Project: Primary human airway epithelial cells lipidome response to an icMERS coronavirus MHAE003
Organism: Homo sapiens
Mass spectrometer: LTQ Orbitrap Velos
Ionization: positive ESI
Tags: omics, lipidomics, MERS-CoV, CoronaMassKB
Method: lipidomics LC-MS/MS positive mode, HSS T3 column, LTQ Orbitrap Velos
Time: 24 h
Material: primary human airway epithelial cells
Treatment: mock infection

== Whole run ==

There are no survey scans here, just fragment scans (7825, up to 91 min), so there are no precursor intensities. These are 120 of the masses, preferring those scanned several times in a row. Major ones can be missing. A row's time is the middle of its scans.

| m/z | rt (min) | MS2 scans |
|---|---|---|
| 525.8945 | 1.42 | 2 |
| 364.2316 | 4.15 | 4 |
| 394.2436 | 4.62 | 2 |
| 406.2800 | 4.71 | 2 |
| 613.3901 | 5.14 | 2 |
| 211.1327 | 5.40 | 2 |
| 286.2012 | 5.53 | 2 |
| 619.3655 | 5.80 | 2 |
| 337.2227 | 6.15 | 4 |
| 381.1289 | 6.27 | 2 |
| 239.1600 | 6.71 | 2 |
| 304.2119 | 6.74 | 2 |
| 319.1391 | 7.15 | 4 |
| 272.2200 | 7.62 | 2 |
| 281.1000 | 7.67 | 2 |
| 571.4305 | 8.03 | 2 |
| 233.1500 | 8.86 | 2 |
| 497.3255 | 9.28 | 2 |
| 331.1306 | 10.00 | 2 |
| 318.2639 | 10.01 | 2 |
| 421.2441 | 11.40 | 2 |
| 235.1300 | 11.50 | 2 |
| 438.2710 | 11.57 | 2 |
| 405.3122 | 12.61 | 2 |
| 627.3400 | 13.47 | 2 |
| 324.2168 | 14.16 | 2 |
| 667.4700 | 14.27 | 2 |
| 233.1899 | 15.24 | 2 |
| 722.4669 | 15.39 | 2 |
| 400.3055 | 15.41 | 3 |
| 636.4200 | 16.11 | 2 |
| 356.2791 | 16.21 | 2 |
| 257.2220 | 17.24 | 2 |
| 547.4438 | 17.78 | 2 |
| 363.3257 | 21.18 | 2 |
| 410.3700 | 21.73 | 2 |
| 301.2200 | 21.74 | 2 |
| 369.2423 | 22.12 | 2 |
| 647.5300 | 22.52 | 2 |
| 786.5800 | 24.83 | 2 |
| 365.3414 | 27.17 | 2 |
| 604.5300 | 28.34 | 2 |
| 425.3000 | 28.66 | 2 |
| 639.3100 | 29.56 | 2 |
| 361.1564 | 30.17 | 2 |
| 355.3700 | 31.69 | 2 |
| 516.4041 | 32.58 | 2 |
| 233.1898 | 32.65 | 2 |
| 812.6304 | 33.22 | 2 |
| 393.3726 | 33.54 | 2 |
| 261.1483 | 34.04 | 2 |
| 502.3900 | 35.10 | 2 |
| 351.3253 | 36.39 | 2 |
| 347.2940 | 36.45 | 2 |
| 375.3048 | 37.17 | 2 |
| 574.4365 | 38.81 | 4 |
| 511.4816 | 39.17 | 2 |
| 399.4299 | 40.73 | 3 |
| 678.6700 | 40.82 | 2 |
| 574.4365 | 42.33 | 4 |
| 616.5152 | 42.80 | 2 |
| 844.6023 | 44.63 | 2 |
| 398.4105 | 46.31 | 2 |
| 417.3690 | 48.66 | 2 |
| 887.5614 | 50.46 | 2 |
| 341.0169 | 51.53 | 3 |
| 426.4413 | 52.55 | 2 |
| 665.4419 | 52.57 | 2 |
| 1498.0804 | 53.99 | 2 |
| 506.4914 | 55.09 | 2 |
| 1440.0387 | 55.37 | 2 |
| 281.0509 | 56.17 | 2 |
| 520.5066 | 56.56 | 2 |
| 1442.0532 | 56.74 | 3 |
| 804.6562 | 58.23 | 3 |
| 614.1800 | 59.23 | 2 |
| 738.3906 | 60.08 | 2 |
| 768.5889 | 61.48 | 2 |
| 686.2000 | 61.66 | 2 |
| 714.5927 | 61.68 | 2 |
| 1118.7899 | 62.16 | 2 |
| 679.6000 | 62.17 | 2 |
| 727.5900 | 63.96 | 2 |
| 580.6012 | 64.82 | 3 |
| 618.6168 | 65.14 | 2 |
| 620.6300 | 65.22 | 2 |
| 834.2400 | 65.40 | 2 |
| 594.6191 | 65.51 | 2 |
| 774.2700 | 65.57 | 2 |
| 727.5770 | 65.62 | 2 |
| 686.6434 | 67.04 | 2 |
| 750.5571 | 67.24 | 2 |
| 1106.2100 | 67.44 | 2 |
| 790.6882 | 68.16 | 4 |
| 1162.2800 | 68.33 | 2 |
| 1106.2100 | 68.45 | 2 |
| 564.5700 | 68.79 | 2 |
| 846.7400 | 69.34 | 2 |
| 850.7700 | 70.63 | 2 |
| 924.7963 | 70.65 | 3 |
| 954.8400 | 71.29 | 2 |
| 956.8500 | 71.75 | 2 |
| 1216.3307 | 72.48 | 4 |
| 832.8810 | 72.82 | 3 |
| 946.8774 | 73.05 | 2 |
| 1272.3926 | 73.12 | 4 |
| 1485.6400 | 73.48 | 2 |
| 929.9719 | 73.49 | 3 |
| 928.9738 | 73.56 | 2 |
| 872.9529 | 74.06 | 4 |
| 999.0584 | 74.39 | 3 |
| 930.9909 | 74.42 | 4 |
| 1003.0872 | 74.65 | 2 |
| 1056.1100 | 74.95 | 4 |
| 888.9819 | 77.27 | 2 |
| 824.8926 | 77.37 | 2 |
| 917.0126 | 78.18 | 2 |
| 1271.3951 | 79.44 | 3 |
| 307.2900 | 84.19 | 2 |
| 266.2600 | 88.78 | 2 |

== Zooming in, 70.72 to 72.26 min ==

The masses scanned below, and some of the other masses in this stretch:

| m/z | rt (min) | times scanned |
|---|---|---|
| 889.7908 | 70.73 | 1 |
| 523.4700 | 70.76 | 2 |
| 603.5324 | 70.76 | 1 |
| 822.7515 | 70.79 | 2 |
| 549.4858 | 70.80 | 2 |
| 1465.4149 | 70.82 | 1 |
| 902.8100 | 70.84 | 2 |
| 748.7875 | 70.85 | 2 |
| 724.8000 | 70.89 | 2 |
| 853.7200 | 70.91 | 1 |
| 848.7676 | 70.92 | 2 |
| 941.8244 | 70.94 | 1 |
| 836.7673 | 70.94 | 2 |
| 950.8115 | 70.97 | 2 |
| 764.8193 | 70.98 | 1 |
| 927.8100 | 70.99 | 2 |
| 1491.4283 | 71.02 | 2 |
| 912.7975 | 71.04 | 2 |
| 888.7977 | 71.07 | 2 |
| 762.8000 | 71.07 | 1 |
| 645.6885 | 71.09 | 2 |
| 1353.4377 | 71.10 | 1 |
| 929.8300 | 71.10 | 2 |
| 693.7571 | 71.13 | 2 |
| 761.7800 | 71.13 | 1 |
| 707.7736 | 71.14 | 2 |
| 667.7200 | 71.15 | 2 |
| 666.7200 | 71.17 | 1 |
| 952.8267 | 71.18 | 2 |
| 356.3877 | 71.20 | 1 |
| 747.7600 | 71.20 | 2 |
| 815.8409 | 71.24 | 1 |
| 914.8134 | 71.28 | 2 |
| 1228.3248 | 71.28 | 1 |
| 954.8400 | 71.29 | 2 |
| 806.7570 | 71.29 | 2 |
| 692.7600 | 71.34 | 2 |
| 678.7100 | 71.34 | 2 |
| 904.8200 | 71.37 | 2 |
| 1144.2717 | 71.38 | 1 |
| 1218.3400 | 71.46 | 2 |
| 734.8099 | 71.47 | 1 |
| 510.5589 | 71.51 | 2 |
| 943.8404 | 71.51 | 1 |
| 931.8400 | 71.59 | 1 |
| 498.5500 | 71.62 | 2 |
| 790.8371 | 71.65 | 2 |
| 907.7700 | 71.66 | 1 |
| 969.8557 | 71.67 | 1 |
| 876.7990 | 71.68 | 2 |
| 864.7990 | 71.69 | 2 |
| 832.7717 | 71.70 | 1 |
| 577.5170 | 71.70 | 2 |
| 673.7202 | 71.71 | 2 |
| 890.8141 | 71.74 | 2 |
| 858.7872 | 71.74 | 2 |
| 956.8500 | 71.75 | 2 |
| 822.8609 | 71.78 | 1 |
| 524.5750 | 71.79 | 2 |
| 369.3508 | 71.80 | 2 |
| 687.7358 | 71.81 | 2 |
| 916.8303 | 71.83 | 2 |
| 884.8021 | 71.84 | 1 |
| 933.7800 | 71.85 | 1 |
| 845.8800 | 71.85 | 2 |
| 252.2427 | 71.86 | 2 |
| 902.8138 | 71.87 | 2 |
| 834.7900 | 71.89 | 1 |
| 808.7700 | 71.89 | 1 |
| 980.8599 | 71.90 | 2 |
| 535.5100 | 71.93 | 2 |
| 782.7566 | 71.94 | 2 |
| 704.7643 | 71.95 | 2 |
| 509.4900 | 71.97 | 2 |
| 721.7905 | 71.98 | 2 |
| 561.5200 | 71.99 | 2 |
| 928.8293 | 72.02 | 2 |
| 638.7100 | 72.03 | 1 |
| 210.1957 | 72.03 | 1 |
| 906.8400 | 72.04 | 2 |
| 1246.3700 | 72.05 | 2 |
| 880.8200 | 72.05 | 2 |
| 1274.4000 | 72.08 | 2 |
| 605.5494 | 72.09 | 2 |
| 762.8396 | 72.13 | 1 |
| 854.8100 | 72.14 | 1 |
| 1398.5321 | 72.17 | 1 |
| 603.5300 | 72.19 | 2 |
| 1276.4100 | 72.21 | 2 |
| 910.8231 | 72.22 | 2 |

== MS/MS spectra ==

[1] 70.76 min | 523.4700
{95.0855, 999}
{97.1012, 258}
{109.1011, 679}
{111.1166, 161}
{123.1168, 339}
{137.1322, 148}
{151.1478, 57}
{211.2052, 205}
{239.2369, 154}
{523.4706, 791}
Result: Tentative composition C33H63O4+.
Peak assignments:
- 95.0855 C7H11+
- 97.1012 C7H13+
- 109.1011 C8H13+
- 111.1166 C8H15+
- 123.1168 C9H15+
- 137.1322 C10H17+
- 151.1478 C11H19+
- 211.2052 C14H27O+
- 239.2369 C16H31O+
- 523.4706 C33H63O4+ precursor

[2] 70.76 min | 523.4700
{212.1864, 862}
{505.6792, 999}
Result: Ion formula C33H63O4+; adduct and structure open. A better scan would help confirm this.

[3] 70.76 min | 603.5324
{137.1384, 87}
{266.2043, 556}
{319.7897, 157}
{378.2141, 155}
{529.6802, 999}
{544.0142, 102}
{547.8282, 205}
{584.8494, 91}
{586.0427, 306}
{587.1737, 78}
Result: Tentative composition C39H71O4+. A better scan would help confirm this.

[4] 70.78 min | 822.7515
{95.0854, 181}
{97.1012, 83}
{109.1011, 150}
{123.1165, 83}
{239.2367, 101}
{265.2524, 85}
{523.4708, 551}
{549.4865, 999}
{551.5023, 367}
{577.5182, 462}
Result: [M+NH4]+ of TG 48:1, C51H96O6 (rule-based lipid annotation).
Peak assignments:
- 95.0854 C7H11+
- 97.1012 C7H13+
- 109.1011 C8H13+
- 123.1165 C9H15+
- 239.2367 C16H31O+
- 265.2524 C18H33O+
- 523.4708 C33H63O4+
- 549.4865 C35H65O4+
- 551.5023 C35H67O4+
- 577.5182 C37H69O4+

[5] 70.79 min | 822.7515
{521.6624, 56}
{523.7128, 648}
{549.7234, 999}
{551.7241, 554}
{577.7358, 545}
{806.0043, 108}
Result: Ion formula C51H100NO6+; adduct and structure open. A better scan would help confirm this.

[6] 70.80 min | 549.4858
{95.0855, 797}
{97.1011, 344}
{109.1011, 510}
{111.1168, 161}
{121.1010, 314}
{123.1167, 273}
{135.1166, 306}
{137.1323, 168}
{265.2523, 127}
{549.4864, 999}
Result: Ion C35H65O4+, likely [M+H-H2O]+ of C35H66O5; structure open. Class: Glycerolipids.
Peak assignments:
- 95.0855 C7H11+
- 97.1011 C7H13+
- 109.1011 C8H13+
- 111.1168 C8H15+
- 121.1010 C9H13+
- 123.1167 C9H15+
- 135.1166 C10H15+
- 137.1323 C10H17+
- 265.2523 C18H33O+
- 549.4864 C35H65O4+ precursor

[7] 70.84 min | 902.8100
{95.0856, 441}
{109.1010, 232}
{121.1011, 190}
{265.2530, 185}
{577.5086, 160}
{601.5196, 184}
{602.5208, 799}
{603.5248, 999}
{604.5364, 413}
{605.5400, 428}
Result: Tentative composition C57H108NO6+. Class: Glycerolipids. A better scan would help confirm this.
Peak assignments:
- 95.0856 C7H11+
- 109.1010 C8H13+
- 121.1011 C9H13+
- 265.2530 C18H33O+
- 577.5086 C36H67NO4+•
- 601.5196 C39H69O4+
- 603.5248 C38H69NO4+•
- 605.5400 C38H71NO4+•

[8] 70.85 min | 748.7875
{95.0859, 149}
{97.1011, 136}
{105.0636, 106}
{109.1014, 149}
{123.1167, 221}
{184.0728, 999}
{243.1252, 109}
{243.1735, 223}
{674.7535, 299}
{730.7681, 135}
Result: By mass alone: 123.1167 C9H15+, 109.1014 C8H13+, 97.1011 C7H13+, 95.0859 C7H11+.

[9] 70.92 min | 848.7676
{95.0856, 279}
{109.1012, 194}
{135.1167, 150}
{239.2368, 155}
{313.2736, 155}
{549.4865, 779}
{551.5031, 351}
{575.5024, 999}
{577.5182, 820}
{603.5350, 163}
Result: [M+NH4]+ of TG 50:2, C53H98O6 (rule-based lipid annotation).
Peak assignments:
- 95.0856 C7H11+
- 109.1012 C8H13+
- 135.1167 C10H15+
- 239.2368 C16H31O+
- 313.2736 C19H37O3+
- 549.4865 C35H65O4+
- 551.5031 C35H67O4+
- 575.5024 C37H67O4+
- 577.5182 C37H69O4+
- 603.5350 C39H71O4+

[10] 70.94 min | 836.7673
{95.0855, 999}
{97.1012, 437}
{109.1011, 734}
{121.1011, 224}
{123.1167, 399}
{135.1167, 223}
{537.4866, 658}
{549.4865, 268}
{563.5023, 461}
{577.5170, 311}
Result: triacylglycerol; TG 49:1; C52H98O6; [M+NH4]+. Sum composition; the individual chains are not resolved.
Peak assignments:
- 95.0855 C7H11+
- 97.1012 C7H13+
- 109.1011 C8H13+
- 121.1011 C9H13+
- 123.1167 C9H15+
- 135.1167 C10H15+
- 537.4866 C34H65O4+
- 549.4865 C35H65O4+
- 563.5023 C36H67O4+
- 577.5170 C37H69O4+

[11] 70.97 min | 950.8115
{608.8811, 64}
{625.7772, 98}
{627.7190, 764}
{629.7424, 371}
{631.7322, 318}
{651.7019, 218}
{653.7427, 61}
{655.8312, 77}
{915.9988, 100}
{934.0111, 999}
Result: Tentative composition C61H108NO6+.

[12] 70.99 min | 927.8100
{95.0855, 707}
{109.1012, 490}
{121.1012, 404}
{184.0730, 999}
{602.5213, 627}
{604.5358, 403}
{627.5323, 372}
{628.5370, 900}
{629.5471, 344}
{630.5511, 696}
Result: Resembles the [M+NH4]+ spectrum of TG 56:5 (m/z 926.8171); the precursor differs by +N -CH. Formula C58H103NO6, [M+NH4]+. The scaffold is a hypothesis.
Peak assignments:
- 95.0855 C7H11+
- 109.1012 C8H13+
- 121.1012 C9H13+

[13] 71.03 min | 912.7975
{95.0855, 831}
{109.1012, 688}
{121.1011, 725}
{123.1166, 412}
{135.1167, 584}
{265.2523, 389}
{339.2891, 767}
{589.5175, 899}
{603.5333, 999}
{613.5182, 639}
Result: [M+NH4]+ of TG 55:5, C58H102O6 (rule-based lipid annotation). Sum composition; the individual chains are not resolved.
Peak assignments:
- 95.0855 C7H11+
- 109.1012 C8H13+
- 121.1011 C9H13+
- 123.1166 C9H15+
- 135.1167 C10H15+
- 265.2523 C18H33O+
- 339.2891 C21H39O3+
- 589.5175 C38H69O4+
- 603.5333 C39H71O4+
- 613.5182 C40H69O4+

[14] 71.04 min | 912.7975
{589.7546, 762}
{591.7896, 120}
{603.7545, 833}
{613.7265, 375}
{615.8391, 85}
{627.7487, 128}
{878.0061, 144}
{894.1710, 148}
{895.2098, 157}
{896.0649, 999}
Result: Tentative composition C58H106NO6+.

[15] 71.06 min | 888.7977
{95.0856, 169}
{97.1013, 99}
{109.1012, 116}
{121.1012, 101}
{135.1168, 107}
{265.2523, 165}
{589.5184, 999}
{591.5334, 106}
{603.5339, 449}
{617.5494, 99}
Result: [M+NH4]+ of TG 53:3, C56H102O6 (rule-based lipid annotation).
Peak assignments:
- 95.0856 C7H11+
- 97.1013 C7H13+
- 109.1012 C8H13+
- 121.1012 C9H13+
- 135.1168 C10H15+
- 265.2523 C18H33O+
- 589.5184 C38H69O4+
- 591.5334 C38H71O4+
- 603.5339 C39H71O4+
- 617.5494 C40H73O4+

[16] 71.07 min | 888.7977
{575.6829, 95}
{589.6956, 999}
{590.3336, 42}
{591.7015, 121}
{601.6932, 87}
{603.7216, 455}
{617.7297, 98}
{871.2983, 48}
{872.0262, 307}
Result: Tentative composition C56H106NO6+.

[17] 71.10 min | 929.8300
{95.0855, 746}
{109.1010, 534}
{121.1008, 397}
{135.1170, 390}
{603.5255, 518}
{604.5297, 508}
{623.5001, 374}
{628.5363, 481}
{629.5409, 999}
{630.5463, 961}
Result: Tentative composition C58H109N2O6+. Another ion of the same compound would help confirm this.
Peak assignments:
- 95.0855 C7H11+
- 109.1010 C8H13+
- 121.1008 C9H13+
- 135.1170 C10H15+
- 603.5255 C38H69NO4+•
- 604.5297 C38H70NO4+
- 623.5001 C36H67N2O6+
- 629.5409 C40H71NO4+•
- 630.5463 C40H72NO4+

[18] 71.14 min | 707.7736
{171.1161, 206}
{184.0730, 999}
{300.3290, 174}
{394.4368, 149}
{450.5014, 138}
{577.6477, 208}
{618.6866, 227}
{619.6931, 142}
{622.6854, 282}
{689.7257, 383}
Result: Unassigned.

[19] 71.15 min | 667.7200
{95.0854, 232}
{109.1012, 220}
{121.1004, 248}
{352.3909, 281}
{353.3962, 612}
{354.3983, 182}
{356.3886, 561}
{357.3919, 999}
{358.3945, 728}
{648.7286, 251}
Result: By mass alone: 121.1004 C9H13+, 109.1012 C8H13+, 95.0854 C7H11+.

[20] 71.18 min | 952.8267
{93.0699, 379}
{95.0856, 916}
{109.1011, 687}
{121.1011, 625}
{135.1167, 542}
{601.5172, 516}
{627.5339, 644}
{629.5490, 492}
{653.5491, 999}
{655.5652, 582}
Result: Level 3: TG 58:6 | C61H106O6 | [M+NH4]+. Only the total of carbons and double bonds is known.
Peak assignments:
- 93.0699 C7H9+
- 95.0856 C7H11+
- 109.1011 C8H13+
- 121.1011 C9H13+
- 135.1167 C10H15+
- 601.5172 C39H69O4+
- 627.5339 C41H71O4+
- 629.5490 C41H73O4+
- 653.5491 C43H73O4+
- 655.5652 C43H75O4+

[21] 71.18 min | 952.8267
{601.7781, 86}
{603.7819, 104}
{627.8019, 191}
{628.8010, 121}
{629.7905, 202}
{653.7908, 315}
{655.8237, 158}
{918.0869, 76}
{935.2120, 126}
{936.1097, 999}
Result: Tentative composition C61H110NO6+. Much of the strong signal is not assigned to this ion.

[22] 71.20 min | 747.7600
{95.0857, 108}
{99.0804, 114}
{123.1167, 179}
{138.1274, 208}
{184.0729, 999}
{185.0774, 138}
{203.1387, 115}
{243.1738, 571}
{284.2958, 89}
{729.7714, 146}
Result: By mass alone: 138.1274 C9H16N+, 123.1167 C9H15+, 95.0857 C7H11+.

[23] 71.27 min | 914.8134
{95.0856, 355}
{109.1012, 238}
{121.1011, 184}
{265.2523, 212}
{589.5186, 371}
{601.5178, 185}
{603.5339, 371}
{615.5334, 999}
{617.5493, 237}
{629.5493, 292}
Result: [M+NH4]+ of TG 55:4, C58H104O6 (rule-based lipid annotation). Sum composition; the individual chains are not resolved.
Peak assignments:
- 95.0856 C7H11+
- 109.1012 C8H13+
- 121.1011 C9H13+
- 265.2523 C18H33O+
- 589.5186 C38H69O4+
- 601.5178 C39H69O4+
- 603.5339 C39H71O4+
- 615.5334 C40H71O4+
- 617.5493 C40H73O4+
- 629.5493 C41H73O4+

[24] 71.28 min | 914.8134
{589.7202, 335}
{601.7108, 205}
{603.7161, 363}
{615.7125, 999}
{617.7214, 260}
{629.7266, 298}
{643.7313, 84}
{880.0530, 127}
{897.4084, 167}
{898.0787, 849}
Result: Tentative composition C58H108NO6+.

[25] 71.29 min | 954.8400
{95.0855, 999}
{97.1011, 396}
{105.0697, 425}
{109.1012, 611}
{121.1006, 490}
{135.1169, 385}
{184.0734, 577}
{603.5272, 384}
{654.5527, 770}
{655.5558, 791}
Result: By mass alone: 135.1169 C10H15+, 121.1006 C9H13+, 109.1012 C8H13+, 105.0697 C8H9+, 97.1011 C7H13+, 95.0855 C7H11+.

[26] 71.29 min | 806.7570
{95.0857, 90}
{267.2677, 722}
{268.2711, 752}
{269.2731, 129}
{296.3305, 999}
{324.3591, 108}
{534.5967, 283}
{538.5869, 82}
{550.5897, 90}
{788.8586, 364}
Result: Tentative composition C51H100NO5+. A better scan would help confirm this.
Peak assignments:
- 95.0857 C7H11+
- 267.2677 C18H35O+
- 296.3305 C20H42N+
- 534.5967 C37H76N+
- 550.5897 C37H76NO+

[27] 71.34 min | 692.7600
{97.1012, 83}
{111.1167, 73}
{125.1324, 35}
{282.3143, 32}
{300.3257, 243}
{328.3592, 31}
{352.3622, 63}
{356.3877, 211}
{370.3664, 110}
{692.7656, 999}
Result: Likely inorganic or metal-containing ion. A better scan would help confirm this.

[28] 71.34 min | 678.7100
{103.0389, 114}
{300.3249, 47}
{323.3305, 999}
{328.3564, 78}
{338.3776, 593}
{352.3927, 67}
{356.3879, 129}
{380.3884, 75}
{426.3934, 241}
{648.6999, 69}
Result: Tentative composition C45H92NO2+.
Peak assignments:
- 300.3249 C19H42NO+
- 323.3305 C22H43O+
- 328.3564 C21H46NO+
- 338.3776 C23H48N+
- 352.3927 C24H50N+
- 356.3879 C23H50NO+
- 380.3884 C25H50NO+
- 648.6999 C44H90NO+ (loss of CH2O)

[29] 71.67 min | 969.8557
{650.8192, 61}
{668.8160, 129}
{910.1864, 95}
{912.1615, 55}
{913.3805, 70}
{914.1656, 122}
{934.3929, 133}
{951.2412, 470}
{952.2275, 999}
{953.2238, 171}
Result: Tentative composition C61H113N2O6+. Another ion of the same compound would help confirm this. Much of the strong signal is not assigned to this ion.

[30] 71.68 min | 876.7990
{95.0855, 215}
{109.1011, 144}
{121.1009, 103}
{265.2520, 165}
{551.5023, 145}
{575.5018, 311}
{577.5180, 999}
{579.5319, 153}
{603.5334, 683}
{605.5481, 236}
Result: Lipid: TG 52:2 (C55H102O6, [M+NH4]+).
Peak assignments:
- 95.0855 C7H11+
- 109.1011 C8H13+
- 121.1009 C9H13+
- 265.2520 C18H33O+
- 551.5023 C35H67O4+
- 575.5018 C37H67O4+
- 577.5180 C37H69O4+
- 579.5319 C37H71O4+
- 603.5334 C39H71O4+
- 605.5481 C39H73O4+

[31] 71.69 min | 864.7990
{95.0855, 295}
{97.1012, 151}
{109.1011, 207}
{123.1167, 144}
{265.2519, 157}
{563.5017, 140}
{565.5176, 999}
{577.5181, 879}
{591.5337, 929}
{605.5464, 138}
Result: triacylglycerol; TG 51:1; C54H102O6; [M+NH4]+.
Peak assignments:
- 95.0855 C7H11+
- 97.1012 C7H13+
- 109.1011 C8H13+
- 123.1167 C9H15+
- 265.2519 C18H33O+
- 563.5017 C36H67O4+
- 565.5176 C36H69O4+
- 577.5181 C37H69O4+
- 591.5337 C38H71O4+
- 605.5464 C39H73O4+

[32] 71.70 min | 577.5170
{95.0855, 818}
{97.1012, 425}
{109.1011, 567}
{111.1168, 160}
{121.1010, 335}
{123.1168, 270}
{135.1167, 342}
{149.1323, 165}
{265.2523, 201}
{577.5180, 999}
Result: Ion formula C37H69O4+; adduct and structure open. Class: Glycerolipids.
Peak assignments:
- 95.0855 C7H11+
- 97.1012 C7H13+
- 109.1011 C8H13+
- 111.1168 C8H15+
- 121.1010 C9H13+
- 123.1168 C9H15+
- 135.1167 C10H15+
- 149.1323 C11H17+
- 265.2523 C18H33O+
- 577.5180 C37H69O4+ precursor

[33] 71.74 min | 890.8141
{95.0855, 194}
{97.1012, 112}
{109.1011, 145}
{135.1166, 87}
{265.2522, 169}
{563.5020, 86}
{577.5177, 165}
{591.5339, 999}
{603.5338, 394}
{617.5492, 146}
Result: triacylglycerol; TG 53:2; C56H104O6; [M+NH4]+.
Peak assignments:
- 95.0855 C7H11+
- 97.1012 C7H13+
- 109.1011 C8H13+
- 135.1166 C10H15+
- 265.2522 C18H33O+
- 563.5020 C36H67O4+
- 577.5177 C37H69O4+
- 591.5339 C38H71O4+
- 603.5338 C39H71O4+
- 617.5492 C40H73O4+

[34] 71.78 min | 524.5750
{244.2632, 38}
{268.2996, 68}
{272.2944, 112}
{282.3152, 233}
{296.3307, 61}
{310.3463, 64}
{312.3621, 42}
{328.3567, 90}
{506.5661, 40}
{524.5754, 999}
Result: Ion C35H74NO+, likely [M+H]+ of C35H73NO; structure open. Class: Organonitrogen compounds.
Chance of each structure for C35H73NO [M+H]+:
- CCCCCCCCCCCCCCCCCC[NH+]([O-])CCCCCCCCCCCCCCCCC (in silico) 0.12
- none of these 0.88
Peak assignments:
- 244.2632 C15H34NO+
- 268.2996 C18H38N+
- 272.2944 C17H38NO+
- 282.3152 C19H40N+
- 296.3307 C20H42N+
- 310.3463 C21H44N+
- 312.3621 C21H46N+
- 328.3567 C21H46NO+
- 506.5661 C35H72N+ (loss of H2O)
- 524.5754 C35H74NO+ precursor

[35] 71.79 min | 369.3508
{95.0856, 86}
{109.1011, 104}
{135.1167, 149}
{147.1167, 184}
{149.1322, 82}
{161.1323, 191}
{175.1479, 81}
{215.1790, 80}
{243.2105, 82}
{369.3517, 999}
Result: Ion formula C27H45+; adduct and structure open. Class: Steroids and steroid derivatives.
Peak assignments:
- 95.0856 C7H11+
- 109.1011 C8H13+
- 135.1167 C10H15+
- 147.1167 C11H15+
- 149.1322 C11H17+
- 161.1323 C12H17+
- 175.1479 C13H19+
- 215.1790 C16H23+
- 243.2105 C18H27+
- 369.3517 C27H45+ precursor

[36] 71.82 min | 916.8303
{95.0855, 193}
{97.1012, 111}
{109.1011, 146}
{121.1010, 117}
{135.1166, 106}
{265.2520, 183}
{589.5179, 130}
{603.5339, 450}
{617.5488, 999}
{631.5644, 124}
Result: triacylglycerol; TG 55:3; C58H106O6; [M+NH4]+. Sum composition; the individual chains are not resolved.
Peak assignments:
- 95.0855 C7H11+
- 97.1012 C7H13+
- 109.1011 C8H13+
- 121.1010 C9H13+
- 135.1166 C10H15+
- 265.2520 C18H33O+
- 589.5179 C38H69O4+
- 603.5339 C39H71O4+
- 617.5488 C40H73O4+
- 631.5644 C41H75O4+

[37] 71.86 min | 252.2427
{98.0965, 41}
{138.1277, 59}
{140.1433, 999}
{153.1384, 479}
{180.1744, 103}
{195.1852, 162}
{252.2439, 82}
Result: Ion C15H30N3+, likely [M+H]+ of C15H29N3; structure open.
Peak assignments:
- 98.0965 C6H12N+
- 138.1277 C9H16N+
- 140.1433 C9H18N+
- 153.1384 C9H17N2+ (loss of C6H13N)
- 180.1744 C12H22N+ (loss of C3H8N2)
- 195.1852 C12H23N2+ (loss of C3H7N)
- 252.2439 C15H30N3+ precursor

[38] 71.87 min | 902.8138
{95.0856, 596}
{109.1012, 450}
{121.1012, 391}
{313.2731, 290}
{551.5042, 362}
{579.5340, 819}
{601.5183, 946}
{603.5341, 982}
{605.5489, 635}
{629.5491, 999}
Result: [M+NH4]+ of TG 54:3, C57H104O6 (rule-based lipid annotation).
Peak assignments:
- 95.0856 C7H11+
- 109.1012 C8H13+
- 121.1012 C9H13+
- 313.2731 C19H37O3+
- 551.5042 C35H67O4+
- 579.5340 C37H71O4+
- 601.5183 C39H69O4+
- 603.5341 C39H71O4+
- 605.5489 C39H73O4+
- 629.5491 C41H73O4+

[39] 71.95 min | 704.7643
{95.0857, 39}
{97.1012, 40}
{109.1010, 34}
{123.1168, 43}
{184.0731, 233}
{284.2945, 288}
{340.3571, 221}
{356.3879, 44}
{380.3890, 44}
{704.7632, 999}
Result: By mass alone: 123.1168 C9H15+, 109.1010 C8H13+, 97.1012 C7H13+, 95.0857 C7H11+.

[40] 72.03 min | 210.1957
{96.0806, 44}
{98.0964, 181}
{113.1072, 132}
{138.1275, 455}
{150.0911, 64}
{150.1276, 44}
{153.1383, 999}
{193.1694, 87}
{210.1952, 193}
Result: Ion C12H24N3+, likely [M+H]+ of C12H23N3; structure open.
Peak assignments:
- 96.0806 C6H10N+
- 98.0964 C6H12N+
- 113.1072 C6H13N2+ (loss of C6H11N)
- 138.1275 C9H16N+ (loss of C3H8N2)
- 150.1276 C10H16N+ (loss of C2H8N2)
- 153.1383 C9H17N2+ (loss of C3H7N)
- 193.1694 C12H21N2+ (loss of NH3)
- 210.1952 C12H24N3+ precursor

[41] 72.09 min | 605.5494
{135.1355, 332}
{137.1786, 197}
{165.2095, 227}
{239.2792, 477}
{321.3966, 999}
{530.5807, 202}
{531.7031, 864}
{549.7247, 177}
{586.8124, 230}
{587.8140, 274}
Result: Ion formula C39H73O4+; adduct and structure open. A better scan would help confirm this.

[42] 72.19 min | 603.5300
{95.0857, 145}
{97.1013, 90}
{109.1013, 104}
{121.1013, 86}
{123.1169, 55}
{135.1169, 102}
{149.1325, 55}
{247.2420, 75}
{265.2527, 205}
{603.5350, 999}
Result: Ion formula C39H71O4+; adduct and structure open. Class: Glycerolipids.
Peak assignments:
- 95.0857 C7H11+
- 97.1013 C7H13+
- 109.1013 C8H13+
- 121.1013 C9H13+
- 123.1169 C9H15+
- 135.1169 C10H15+
- 149.1325 C11H17+
- 247.2420 C18H31+
- 265.2527 C18H33O+
- 603.5350 C39H71O4+ precursor

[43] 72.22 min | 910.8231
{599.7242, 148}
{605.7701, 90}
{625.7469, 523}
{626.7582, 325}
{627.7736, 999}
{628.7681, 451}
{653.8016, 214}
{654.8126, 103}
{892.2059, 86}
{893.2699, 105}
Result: Tentative composition C59H108NO5+. A better scan would help confirm this.

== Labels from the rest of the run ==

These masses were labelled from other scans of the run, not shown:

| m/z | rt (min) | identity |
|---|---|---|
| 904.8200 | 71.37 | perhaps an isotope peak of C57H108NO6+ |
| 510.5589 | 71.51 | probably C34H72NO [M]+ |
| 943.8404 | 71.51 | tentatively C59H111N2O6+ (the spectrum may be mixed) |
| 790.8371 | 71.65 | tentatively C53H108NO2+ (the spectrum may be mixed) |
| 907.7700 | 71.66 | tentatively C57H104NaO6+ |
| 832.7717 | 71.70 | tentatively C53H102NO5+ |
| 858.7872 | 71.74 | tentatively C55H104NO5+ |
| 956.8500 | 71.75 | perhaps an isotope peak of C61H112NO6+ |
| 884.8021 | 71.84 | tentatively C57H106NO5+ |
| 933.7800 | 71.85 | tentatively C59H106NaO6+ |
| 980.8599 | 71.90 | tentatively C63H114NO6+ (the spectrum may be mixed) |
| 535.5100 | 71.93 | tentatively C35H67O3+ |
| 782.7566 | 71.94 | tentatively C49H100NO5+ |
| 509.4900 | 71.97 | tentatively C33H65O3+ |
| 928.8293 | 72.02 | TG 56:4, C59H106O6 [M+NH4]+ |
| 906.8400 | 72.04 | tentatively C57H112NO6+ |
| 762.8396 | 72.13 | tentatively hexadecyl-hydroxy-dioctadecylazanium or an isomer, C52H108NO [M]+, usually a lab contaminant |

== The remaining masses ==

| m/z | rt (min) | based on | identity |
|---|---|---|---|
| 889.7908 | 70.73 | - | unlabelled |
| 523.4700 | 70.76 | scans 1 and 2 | tentatively C33H63O4+ |
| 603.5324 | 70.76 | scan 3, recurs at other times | tentatively C39H71O4+ (perhaps background, or a peak's tail) |
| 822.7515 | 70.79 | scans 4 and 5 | TG 48:1, C51H96O6 [M+NH4]+ |
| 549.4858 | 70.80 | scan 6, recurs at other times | probably C35H66O5 [M+H-H2O]+ (perhaps background, or a peak's tail) |
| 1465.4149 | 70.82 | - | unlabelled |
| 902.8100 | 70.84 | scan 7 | tentatively C57H108NO6+ |
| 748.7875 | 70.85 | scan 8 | unlabelled |
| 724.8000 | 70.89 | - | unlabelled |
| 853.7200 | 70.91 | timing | probably [M+Na]+ of the molecule that gives 848.7676 (TG 50:2) |
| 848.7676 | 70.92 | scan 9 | TG 50:2, C53H98O6 [M+NH4]+ |
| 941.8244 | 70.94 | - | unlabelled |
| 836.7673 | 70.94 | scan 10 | TG 49:1, C52H98O6 [M+NH4]+ |
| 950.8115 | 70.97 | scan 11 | tentatively C61H108NO6+ |
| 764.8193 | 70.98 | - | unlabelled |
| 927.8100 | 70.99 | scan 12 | probably C58H103NO6 [M+NH4]+ |
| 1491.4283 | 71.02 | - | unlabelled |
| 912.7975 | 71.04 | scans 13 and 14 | TG 55:5, C58H102O6 [M+NH4]+ |
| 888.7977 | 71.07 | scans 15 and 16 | TG 53:3, C56H102O6 [M+NH4]+ |
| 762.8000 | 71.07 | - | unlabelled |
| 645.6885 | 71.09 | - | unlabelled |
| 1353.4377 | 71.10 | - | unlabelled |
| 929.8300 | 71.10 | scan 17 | tentatively C58H109N2O6+ |
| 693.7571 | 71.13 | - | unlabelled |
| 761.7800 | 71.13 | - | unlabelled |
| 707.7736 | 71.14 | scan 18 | unlabelled |
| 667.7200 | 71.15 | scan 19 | unlabelled |
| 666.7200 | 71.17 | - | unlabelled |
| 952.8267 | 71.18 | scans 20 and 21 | TG 58:6, C61H106O6 [M+NH4]+ |
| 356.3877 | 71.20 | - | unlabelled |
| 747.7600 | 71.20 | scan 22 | unlabelled |
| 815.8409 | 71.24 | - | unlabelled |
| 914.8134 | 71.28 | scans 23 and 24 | TG 55:4, C58H104O6 [M+NH4]+ |
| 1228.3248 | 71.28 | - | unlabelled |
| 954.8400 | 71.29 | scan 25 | unlabelled |
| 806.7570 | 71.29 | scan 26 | tentatively C51H100NO5+ |
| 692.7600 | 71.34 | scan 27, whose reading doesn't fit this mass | unlabelled |
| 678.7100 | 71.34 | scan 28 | tentatively C45H92NO2+ |
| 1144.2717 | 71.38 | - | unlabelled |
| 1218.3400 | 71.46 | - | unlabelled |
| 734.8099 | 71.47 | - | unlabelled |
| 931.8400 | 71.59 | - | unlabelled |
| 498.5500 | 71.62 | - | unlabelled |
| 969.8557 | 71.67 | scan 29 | tentatively C61H113N2O6+ (the spectrum may be mixed) |
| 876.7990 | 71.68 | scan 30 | TG 52:2, C55H102O6 [M+NH4]+ |
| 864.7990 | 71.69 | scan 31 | TG 51:1, C54H102O6 [M+NH4]+ |
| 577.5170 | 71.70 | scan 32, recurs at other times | C37H69O4+ (perhaps background, or a peak's tail) |
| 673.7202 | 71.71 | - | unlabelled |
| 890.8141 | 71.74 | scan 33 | TG 53:2, C56H104O6 [M+NH4]+ |
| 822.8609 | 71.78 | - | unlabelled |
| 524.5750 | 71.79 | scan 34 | probably C35H73NO [M+H]+ |
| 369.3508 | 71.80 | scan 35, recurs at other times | C27H45+ (perhaps background, or a peak's tail) |
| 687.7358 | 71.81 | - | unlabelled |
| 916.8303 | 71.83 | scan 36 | TG 55:3, C58H106O6 [M+NH4]+ |
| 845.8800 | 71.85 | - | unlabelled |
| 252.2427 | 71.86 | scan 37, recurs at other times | probably C15H29N3 [M+H]+ (perhaps background, or a peak's tail) |
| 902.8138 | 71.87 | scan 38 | TG 54:3, C57H104O6 [M+NH4]+ |
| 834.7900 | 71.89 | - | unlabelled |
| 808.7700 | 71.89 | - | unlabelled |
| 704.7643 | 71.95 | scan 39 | unlabelled |
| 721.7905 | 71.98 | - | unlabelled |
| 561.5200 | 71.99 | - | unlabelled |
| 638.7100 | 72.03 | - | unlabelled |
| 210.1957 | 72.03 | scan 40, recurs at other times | probably C12H23N3 [M+H]+ (perhaps background, or a peak's tail) |
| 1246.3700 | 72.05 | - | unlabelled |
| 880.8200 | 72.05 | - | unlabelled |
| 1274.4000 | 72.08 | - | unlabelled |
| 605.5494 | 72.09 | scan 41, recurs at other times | probably C39H73O4+ (perhaps background, or a peak's tail) |
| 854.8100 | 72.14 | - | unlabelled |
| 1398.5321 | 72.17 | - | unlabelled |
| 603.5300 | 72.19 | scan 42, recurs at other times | C39H71O4+ (perhaps background, or a peak's tail) |
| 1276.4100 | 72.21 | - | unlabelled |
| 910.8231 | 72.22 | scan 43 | tentatively C59H108NO5+ |

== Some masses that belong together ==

- At 70.92 min, 2 masses probably come from one molecule, TG 50:2 (C53H98O6): 848.7676 [M+NH4]+ and 853.7200 [M+Na]+.